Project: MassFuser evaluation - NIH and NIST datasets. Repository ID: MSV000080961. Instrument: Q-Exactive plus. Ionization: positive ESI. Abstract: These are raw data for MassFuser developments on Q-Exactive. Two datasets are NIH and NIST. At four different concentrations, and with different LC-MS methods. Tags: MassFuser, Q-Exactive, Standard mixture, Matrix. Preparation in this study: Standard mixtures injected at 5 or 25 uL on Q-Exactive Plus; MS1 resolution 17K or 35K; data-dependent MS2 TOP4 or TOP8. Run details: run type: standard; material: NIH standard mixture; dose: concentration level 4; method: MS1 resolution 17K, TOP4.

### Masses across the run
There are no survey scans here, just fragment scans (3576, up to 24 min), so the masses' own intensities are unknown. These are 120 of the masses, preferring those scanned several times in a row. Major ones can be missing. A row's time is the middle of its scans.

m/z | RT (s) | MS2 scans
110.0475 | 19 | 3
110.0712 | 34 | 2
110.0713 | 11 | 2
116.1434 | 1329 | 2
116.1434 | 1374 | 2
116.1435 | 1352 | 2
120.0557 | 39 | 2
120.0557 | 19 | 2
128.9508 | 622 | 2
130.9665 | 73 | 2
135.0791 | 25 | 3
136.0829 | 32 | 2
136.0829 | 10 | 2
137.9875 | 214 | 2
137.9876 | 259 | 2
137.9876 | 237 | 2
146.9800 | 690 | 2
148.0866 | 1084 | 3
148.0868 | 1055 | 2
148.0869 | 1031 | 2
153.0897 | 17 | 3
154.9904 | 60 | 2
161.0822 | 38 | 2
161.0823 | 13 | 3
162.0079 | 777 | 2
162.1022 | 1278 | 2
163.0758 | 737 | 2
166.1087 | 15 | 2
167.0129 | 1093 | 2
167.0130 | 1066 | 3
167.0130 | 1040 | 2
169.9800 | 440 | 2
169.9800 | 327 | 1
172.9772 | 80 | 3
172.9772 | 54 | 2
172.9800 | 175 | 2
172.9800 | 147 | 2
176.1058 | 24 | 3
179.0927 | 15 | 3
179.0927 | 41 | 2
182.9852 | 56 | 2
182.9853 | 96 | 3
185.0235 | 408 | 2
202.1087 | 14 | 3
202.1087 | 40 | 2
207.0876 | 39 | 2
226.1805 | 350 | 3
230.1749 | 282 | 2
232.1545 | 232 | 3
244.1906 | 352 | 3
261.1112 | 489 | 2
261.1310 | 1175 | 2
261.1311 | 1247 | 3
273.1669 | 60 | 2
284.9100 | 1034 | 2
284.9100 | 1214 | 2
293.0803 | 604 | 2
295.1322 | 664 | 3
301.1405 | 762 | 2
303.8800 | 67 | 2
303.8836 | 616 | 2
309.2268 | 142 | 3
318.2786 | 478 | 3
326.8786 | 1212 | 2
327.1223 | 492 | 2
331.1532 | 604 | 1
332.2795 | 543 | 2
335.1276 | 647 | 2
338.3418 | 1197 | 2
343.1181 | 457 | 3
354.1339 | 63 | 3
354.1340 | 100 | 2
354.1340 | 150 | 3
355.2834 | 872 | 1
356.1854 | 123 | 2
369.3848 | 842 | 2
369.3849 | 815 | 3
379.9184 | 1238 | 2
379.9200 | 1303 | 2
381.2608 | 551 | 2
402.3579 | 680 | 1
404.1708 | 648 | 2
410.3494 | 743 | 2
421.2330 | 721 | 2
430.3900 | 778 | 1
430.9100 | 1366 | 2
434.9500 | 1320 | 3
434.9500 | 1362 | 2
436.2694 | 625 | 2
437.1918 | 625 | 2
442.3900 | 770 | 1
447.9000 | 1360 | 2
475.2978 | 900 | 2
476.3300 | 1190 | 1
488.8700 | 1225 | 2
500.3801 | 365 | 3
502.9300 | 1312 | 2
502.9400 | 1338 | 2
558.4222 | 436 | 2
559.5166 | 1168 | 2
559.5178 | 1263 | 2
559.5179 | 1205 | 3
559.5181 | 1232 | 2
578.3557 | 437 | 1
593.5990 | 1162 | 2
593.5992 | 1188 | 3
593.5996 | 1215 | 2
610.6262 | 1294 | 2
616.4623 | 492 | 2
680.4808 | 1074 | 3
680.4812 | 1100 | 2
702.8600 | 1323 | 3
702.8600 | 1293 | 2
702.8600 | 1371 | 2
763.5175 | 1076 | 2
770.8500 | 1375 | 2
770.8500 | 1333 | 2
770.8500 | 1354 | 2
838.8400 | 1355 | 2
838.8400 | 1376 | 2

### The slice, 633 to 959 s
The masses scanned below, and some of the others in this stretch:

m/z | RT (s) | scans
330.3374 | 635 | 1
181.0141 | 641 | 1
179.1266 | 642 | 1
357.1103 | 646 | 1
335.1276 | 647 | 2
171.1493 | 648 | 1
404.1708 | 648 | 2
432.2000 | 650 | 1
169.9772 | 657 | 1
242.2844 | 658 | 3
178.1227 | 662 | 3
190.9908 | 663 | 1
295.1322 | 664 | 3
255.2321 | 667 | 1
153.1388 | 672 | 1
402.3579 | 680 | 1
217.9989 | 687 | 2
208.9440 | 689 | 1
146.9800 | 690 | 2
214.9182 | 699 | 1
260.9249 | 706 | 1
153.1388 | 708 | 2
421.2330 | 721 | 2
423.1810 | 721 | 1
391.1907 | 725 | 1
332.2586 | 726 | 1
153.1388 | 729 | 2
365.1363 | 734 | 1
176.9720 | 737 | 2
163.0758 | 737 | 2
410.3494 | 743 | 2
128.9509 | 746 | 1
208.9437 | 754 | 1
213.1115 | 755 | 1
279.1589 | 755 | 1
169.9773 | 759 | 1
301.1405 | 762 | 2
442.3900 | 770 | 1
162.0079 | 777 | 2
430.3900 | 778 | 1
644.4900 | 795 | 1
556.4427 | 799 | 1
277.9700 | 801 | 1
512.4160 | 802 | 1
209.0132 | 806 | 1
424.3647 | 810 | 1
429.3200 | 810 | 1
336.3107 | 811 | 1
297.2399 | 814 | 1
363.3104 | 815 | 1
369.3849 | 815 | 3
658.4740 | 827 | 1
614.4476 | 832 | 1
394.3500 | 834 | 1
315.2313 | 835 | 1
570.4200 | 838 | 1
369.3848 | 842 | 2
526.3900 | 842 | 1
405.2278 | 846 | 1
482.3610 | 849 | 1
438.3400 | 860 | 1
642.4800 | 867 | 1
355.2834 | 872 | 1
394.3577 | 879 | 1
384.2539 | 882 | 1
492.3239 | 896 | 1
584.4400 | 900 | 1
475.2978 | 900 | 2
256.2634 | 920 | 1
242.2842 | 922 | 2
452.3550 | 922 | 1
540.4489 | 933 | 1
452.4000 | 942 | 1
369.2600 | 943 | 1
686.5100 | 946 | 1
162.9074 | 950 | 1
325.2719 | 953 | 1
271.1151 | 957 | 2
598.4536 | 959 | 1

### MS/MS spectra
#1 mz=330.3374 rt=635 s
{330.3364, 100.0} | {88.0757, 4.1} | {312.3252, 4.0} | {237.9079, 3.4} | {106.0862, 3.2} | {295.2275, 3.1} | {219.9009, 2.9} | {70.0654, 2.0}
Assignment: Ion formula C20H44NO2+; adduct and structure open.
Candidates for C20H43NO2 [M+H]+, with the chance of each: 2-[hexadecyl(2-hydroxyethyl)amino]ethanol, CCCCCCCCCCCCCCCCN(CCO)CCO, p=11%; other, p=89%
Assigned peaks: 70.0654 C4H8N+; 88.0757 C4H10NO+; 106.0862 C4H12NO2+; 312.3252 C20H42NO+; 330.3364 precursor

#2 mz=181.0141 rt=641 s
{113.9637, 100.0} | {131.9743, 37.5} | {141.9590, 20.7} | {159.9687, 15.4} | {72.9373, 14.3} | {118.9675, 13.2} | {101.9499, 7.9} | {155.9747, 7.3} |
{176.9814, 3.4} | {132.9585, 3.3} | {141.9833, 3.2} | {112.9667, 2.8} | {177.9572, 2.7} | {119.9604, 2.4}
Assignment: Likely inorganic or metal-containing ion.

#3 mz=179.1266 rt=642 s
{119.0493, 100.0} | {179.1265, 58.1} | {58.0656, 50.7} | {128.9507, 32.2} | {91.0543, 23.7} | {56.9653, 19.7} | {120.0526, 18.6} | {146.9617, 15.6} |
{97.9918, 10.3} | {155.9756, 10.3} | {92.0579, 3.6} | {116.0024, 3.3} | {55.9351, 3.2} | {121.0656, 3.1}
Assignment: [M]+ of C11H16NO; best candidate, uncertain: trimethyl(phenacyl)azanium, C[N+](C)(C)CC(=O)c1ccccc1. The selected precursor is its M+1 isotope peak.

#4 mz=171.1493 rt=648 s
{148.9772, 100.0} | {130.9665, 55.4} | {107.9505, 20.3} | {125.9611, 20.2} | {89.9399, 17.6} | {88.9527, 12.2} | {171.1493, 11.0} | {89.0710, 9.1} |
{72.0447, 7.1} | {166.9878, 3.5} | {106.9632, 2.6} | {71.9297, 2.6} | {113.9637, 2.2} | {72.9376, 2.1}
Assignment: Ion formula probably C9H19N2O+. Much of the strong signal is not assigned to this ion.

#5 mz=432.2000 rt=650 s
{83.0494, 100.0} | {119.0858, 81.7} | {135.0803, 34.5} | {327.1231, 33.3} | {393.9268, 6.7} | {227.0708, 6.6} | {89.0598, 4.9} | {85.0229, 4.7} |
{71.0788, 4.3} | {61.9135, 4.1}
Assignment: [M+NH4]+ of C23H26O7; best candidate, uncertain: CC(C)=CC(=O)OC1C(OC(=O)C(C)C)c2c(ccc3ccc(=O)oc23)OC1(C)C. Likely class: Coumarins and derivatives.
Candidates for C23H26O7 [M+NH4]+, with the chance of each: CC(C)=CC(=O)OC1C(OC(=O)C(C)C)c2c(ccc3ccc(=O)oc23)OC1(C)C, p=51%; CC(C)=CC(=O)OC1c2c(ccc3ccc(=O)oc23)OC(C)(C)C1OC(=O)C(C)C, p=4%; other, p=45%
Assigned peaks: 83.0494 C5H7O+; 89.0598 C4H9O2+; 119.0858 C9H11+; 135.0803 C9H11O+; 227.0708 C14H11O3+; 327.1231 C19H19O5+

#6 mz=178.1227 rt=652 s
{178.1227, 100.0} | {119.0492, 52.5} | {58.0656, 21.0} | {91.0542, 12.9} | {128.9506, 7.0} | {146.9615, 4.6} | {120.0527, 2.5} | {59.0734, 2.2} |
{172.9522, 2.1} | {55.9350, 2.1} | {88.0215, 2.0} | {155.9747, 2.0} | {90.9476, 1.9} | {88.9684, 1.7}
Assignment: [M]+ of C11H16NO, probably trimethyl(phenacyl)azanium, C[N+](C)(C)CC(=O)c1ccccc1. This scan alone may not settle the call.
Candidates for C11H16NO [M]+, with the chance of each: trimethyl(phenacyl)azanium, C[N+](C)(C)CC(=O)c1ccccc1, p=72%; other, p=28%
Assigned peaks: 58.0656 C3H8N+ dimethyliminium; 91.0542 C7H7+; 119.0492 C8H7O+; 178.1227 precursor

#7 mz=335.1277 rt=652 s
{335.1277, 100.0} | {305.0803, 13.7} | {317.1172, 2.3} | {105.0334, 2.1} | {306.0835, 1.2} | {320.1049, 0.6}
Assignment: Likely Isopongaflavone, COc1cc2c(c3oc(-c4ccccc4)cc(=O)c13)C=CC(C)(C)O2 or a close isomer (C21H18O4, [M+H]+).
Assigned peaks: 105.0334 C7H5O+; 305.0803 C19H13O4+; 317.1172 C21H17O3+; 335.1277 precursor

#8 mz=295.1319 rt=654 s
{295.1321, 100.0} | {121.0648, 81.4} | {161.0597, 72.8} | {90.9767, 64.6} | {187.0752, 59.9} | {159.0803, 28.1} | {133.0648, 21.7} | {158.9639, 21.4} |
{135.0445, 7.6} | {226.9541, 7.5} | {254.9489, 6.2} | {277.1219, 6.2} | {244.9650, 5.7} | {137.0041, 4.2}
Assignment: [M+H]+ of C19H18O3, probably 1,5-bis(4-methoxyphenyl)penta-1,4-dien-3-one, COc1ccc(C=CC(=O)C=Cc2ccc(OC)cc2)cc1. Likely class: Cinnamic acids and derivatives.
Candidates for C19H18O3 [M+H]+, with the chance of each: 1,5-bis(4-methoxyphenyl)penta-1,4-dien-3-one, COc1ccc(C=CC(=O)C=Cc2ccc(OC)cc2)cc1, p=89%; other, p=11%
Assigned peaks: 121.0648 C8H9O+; 133.0648 C9H9O+; 135.0445 C8H7O2+; 159.0803 C11H11O+; 161.0597 C10H9O2+; 187.0752 C12H11O2+; 277.1219 C19H17O2+; 295.1321 precursor

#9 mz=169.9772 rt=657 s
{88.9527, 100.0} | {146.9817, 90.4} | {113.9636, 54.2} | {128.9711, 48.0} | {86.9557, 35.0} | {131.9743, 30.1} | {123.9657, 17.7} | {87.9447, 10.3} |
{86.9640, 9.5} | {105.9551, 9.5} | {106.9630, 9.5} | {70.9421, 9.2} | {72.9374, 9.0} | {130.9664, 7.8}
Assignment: Likely inorganic or metal-containing ion.

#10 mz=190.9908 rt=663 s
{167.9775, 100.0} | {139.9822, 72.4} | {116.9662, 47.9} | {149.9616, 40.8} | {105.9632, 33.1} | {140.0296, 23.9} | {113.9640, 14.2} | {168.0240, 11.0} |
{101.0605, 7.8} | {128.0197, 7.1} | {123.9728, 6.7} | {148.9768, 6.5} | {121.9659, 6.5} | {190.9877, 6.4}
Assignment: Likely inorganic or metal-containing ion.

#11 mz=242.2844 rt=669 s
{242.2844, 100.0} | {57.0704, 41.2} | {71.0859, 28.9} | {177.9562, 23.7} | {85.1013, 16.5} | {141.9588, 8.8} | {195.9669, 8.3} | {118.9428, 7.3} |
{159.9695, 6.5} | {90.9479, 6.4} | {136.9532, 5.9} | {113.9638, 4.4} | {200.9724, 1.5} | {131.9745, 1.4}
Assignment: Ion formula C16H36N+; adduct and structure open. Likely class: Organonitrogen compounds.
Assigned peaks: 57.0704 C4H9+; 71.0859 C5H11+; 85.1013 C6H13+; 242.2844 precursor

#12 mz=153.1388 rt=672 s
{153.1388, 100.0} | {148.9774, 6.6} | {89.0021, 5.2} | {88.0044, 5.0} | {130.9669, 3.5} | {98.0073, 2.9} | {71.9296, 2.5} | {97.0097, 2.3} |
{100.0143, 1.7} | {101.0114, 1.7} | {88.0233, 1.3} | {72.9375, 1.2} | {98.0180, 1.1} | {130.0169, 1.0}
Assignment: Ion formula probably C9H17N2+. This ion alone may not settle the call.

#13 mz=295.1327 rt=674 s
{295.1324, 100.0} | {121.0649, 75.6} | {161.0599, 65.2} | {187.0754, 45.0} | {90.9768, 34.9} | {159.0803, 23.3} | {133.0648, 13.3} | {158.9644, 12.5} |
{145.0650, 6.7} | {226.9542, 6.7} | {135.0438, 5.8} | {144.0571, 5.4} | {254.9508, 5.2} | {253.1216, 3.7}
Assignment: C19H18O3, [M+H]+: 1,5-bis(4-methoxyphenyl)penta-1,4-dien-3-one or an isomer (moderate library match). COc1ccc(C=CC(=O)C=Cc2ccc(OC)cc2)cc1.
Assigned peaks: 121.0649 C8H9O+; 133.0648 C9H9O+; 135.0438 C8H7O2+; 145.0650 C10H9O+; 159.0803 C11H11O+; 161.0599 C10H9O2+; 187.0754 C12H11O2+; 253.1216 C17H17O2+; 295.1324 precursor

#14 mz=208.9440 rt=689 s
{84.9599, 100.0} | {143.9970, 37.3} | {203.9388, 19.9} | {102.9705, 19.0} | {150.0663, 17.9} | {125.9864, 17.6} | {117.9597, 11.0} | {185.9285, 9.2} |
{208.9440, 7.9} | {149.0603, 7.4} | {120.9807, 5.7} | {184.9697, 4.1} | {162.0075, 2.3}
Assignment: Likely inorganic or metal-containing ion.

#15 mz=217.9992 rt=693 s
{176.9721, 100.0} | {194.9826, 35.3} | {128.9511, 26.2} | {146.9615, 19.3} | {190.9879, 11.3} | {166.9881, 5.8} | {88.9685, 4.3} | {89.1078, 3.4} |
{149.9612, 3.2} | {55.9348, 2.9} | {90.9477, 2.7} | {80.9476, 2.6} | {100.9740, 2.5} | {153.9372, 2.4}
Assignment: Likely inorganic or metal-containing ion.

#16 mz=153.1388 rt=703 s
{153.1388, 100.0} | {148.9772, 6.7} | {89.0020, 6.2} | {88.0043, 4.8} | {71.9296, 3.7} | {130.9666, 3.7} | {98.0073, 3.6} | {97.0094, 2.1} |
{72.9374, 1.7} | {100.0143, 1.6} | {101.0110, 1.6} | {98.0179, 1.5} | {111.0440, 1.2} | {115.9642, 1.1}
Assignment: Ion formula probably C9H17N2+. This ion alone may not settle the call.

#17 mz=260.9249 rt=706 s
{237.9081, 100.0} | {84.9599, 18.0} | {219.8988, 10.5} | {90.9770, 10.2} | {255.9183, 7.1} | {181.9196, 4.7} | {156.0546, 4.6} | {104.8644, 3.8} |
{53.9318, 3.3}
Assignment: Likely inorganic or metal-containing ion.

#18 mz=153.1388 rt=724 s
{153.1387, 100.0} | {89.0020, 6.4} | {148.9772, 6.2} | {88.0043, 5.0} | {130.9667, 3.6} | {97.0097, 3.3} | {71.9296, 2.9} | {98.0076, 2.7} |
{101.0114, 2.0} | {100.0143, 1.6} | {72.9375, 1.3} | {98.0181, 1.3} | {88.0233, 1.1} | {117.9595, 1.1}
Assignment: Ion formula probably C9H17N2+. This ion alone may not settle the call.

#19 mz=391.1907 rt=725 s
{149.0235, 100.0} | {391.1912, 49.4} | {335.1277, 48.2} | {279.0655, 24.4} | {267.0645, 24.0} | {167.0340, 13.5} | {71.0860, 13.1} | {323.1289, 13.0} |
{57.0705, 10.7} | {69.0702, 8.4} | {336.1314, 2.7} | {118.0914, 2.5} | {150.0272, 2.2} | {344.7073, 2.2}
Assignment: [M+H]+ of C25H26O4; a weak lead is Erysubin F, CC(C)=CCc1cc(-c2coc3c(CC=C(C)C)c(O)ccc3c2=O)ccc1O or something close to it. Likely class: Isoflavonoids.
Assigned peaks: 57.0705 C4H9+; 69.0702 C5H9+; 71.0860 C5H11+; 149.0235 C8H5O3+; 167.0340 C8H7O4+; 267.0645 C16H11O4+; 279.0655 C17H11O4+; 323.1289 C20H19O4+; 335.1277 C21H19O4+; 391.1912 precursor

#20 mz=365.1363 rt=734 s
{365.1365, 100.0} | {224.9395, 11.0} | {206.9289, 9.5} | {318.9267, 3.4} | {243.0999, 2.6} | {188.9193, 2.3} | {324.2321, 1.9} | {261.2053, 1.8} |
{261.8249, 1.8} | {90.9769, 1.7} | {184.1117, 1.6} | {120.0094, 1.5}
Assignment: Ion formula probably C20H22NaO5+. This ion alone may not settle the call.

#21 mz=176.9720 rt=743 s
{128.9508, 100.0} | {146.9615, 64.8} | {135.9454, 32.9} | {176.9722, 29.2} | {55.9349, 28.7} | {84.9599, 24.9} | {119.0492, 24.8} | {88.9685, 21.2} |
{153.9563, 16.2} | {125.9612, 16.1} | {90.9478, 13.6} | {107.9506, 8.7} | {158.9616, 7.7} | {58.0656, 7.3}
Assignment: Likely inorganic or metal-containing ion.

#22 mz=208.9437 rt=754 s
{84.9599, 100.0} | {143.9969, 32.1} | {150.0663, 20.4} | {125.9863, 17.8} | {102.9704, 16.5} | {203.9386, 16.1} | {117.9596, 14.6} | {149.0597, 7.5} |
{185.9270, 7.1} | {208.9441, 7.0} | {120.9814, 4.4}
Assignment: Likely inorganic or metal-containing ion.

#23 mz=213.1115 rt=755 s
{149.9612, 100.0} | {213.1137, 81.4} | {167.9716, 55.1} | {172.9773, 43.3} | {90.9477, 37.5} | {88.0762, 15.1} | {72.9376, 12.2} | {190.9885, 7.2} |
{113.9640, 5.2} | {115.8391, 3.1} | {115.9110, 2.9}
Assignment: Likely inorganic or metal-containing ion.

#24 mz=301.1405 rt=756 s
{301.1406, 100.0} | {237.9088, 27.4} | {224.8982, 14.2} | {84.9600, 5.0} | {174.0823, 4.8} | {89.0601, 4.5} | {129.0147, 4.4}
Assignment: Ion formula C16H22NaO4+; adduct and structure open. This ion alone may not settle the call.

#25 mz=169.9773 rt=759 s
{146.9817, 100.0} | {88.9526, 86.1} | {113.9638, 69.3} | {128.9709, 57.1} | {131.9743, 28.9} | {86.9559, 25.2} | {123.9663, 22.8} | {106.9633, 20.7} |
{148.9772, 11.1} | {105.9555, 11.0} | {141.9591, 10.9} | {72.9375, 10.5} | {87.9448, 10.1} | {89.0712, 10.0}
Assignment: Likely inorganic or metal-containing ion.

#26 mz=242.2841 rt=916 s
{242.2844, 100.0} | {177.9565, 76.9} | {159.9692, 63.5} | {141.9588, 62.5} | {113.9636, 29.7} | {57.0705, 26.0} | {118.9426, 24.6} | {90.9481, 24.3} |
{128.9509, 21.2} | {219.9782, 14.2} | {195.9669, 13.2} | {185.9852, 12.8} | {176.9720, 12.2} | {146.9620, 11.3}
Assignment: Ion formula probably C16H36N+. Much of the strong signal is not assigned to this ion.

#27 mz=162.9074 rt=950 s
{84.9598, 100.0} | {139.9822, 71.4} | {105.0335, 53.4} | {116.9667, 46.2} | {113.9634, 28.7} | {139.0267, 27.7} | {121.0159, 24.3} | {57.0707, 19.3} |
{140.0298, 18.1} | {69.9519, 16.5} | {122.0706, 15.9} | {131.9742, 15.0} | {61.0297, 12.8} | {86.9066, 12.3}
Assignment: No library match. Formula: undetermined.

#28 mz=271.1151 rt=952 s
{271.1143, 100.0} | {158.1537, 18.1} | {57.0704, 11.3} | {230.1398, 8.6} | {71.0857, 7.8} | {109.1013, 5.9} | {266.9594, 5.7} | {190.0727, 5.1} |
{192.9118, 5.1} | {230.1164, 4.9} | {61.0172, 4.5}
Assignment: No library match. Formula: undetermined.

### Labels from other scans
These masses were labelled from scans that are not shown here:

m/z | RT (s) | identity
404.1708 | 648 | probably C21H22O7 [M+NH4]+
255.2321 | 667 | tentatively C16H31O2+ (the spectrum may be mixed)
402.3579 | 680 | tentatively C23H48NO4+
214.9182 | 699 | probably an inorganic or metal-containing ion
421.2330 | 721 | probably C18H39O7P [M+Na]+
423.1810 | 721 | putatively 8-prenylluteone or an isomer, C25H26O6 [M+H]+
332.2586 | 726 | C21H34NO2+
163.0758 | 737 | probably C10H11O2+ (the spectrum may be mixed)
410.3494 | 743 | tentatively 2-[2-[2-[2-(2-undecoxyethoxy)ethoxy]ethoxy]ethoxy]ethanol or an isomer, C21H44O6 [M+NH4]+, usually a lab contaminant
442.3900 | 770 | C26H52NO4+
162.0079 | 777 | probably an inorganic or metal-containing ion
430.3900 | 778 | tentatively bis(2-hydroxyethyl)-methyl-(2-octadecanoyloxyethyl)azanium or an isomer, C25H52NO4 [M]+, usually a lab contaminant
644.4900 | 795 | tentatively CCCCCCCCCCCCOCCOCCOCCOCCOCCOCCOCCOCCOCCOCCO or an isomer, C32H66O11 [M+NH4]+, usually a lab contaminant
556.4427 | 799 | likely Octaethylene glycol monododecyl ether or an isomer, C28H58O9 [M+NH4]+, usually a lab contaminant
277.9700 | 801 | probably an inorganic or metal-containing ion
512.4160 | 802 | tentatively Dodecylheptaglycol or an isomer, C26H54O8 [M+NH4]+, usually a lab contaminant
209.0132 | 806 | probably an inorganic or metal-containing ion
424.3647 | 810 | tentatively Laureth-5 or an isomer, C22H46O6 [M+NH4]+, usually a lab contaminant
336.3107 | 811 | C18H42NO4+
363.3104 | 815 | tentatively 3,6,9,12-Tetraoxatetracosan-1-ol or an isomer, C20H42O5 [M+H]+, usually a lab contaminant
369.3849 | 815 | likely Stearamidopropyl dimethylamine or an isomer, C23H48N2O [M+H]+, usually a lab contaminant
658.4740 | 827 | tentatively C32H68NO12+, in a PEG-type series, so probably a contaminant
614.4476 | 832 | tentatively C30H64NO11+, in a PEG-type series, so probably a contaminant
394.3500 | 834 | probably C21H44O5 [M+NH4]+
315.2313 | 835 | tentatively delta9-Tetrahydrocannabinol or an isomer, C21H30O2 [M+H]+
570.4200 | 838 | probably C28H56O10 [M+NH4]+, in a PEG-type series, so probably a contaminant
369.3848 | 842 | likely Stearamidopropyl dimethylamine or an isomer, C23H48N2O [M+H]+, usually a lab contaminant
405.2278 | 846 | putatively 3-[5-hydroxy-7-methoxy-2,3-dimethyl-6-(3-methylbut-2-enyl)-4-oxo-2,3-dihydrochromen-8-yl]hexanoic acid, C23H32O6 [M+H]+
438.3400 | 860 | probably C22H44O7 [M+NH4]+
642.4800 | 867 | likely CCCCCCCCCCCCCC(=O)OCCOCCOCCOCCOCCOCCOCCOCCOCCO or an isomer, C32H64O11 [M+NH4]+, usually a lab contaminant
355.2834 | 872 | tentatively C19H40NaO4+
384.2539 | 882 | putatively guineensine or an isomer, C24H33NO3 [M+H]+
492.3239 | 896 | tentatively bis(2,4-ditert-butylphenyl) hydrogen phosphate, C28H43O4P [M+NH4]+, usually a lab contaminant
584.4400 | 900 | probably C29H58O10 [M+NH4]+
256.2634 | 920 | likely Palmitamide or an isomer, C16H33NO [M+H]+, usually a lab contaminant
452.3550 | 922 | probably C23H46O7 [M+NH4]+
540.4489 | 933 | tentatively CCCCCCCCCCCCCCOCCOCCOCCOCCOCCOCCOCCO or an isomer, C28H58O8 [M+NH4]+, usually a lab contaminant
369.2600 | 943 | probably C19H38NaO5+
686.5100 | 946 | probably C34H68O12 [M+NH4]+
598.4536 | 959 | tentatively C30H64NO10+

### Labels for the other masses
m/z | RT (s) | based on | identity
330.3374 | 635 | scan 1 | C20H44NO2+
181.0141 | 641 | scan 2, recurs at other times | probably an inorganic or metal-containing ion (perhaps background, or a peak's tail)
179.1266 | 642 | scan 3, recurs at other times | perhaps an isotope peak of C11H16NO+ (perhaps background, or a peak's tail)
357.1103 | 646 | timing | probably [M+Na]+ of the molecule that gives 335.1276 (likely Isopongaflavone or an isomer)
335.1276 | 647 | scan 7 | likely Isopongaflavone or an isomer, C21H18O4 [M+H]+
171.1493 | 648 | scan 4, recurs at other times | tentatively C9H19N2O+ (the spectrum may be mixed) (perhaps background, or a peak's tail)
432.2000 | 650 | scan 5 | tentatively CC(C)=CC(=O)OC1C(OC(=O)C(C)C)c2c(ccc3ccc(=O)oc23)OC1(C)C, C23H26O7 [M+NH4]+
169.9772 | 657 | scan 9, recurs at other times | probably an inorganic or metal-containing ion (perhaps background, or a peak's tail)
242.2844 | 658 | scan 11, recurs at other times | C16H36N+ (perhaps background, or a peak's tail)
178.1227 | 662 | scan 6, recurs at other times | likely trimethyl(phenacyl)azanium, C11H16NO [M]+ (perhaps background, or a peak's tail)
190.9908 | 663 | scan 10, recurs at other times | probably an inorganic or metal-containing ion (perhaps background, or a peak's tail)
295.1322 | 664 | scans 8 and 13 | likely 1,5-bis(4-methoxyphenyl)penta-1,4-dien-3-one, C19H18O3 [M+H]+
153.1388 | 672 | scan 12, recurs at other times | tentatively C9H17N2+ (perhaps background, or a peak's tail)
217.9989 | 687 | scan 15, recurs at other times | probably an inorganic or metal-containing ion (perhaps background, or a peak's tail)
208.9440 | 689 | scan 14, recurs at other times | probably an inorganic or metal-containing ion (perhaps background, or a peak's tail)
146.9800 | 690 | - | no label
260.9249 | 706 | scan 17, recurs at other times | probably an inorganic or metal-containing ion (perhaps background, or a peak's tail)
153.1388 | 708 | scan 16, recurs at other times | tentatively C9H17N2+ (perhaps background, or a peak's tail)
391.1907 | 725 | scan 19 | tentatively Erysubin F or an isomer, C25H26O4 [M+H]+
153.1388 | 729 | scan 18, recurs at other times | tentatively C9H17N2+ (perhaps background, or a peak's tail)
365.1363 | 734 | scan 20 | tentatively C20H22NaO5+
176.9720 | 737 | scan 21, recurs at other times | probably an inorganic or metal-containing ion (perhaps background, or a peak's tail)
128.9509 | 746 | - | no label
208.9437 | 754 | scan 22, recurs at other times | probably an inorganic or metal-containing ion (perhaps background, or a peak's tail)
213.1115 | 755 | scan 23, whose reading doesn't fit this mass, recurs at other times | no label (perhaps background, or a peak's tail)
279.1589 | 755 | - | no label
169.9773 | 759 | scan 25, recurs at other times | probably an inorganic or metal-containing ion (perhaps background, or a peak's tail)
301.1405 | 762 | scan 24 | probably C16H22NaO4+
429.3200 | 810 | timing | probably [M+Na]+ of the molecule that gives 424.3647 (tentatively Laureth-5 or an isomer), usually a lab contaminant
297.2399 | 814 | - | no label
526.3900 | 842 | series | probably an ethoxylated polymer, in a series with steps of C2H4O
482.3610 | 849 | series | probably an ethoxylated polymer, in a series with steps of C2H4O
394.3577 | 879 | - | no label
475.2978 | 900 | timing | probably [M+H]+ of the molecule that gives 492.3239 (C28H43O4P), usually a lab contaminant
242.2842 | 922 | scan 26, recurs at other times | tentatively C16H36N+ (the spectrum may be mixed) (perhaps background, or a peak's tail)
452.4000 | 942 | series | probably an ethoxylated polymer, in a series with steps of C2H4O
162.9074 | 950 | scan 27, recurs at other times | no label (perhaps background, or a peak's tail)
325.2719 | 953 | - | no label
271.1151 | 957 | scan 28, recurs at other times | no label (perhaps background, or a peak's tail)

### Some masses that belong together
- At 647 s, 2 masses probably come from one molecule, likely Isopongaflavone or an isomer (C21H18O4): 335.1276 [M+H]+ and 357.1103 [M+Na]+.
- At 810 s, 2 masses probably come from one molecule, tentatively Laureth-5 or an isomer (C22H46O6), usually a lab contaminant: 424.3647 [M+NH4]+ and 429.3200 [M+Na]+.
- At 896 s, 2 masses probably come from one molecule, tentatively bis(2,4-ditert-butylphenyl) hydrogen phosphate (C28H43O4P), usually a lab contaminant: 492.3239 [M+NH4]+ and 475.2978 [M+H]+.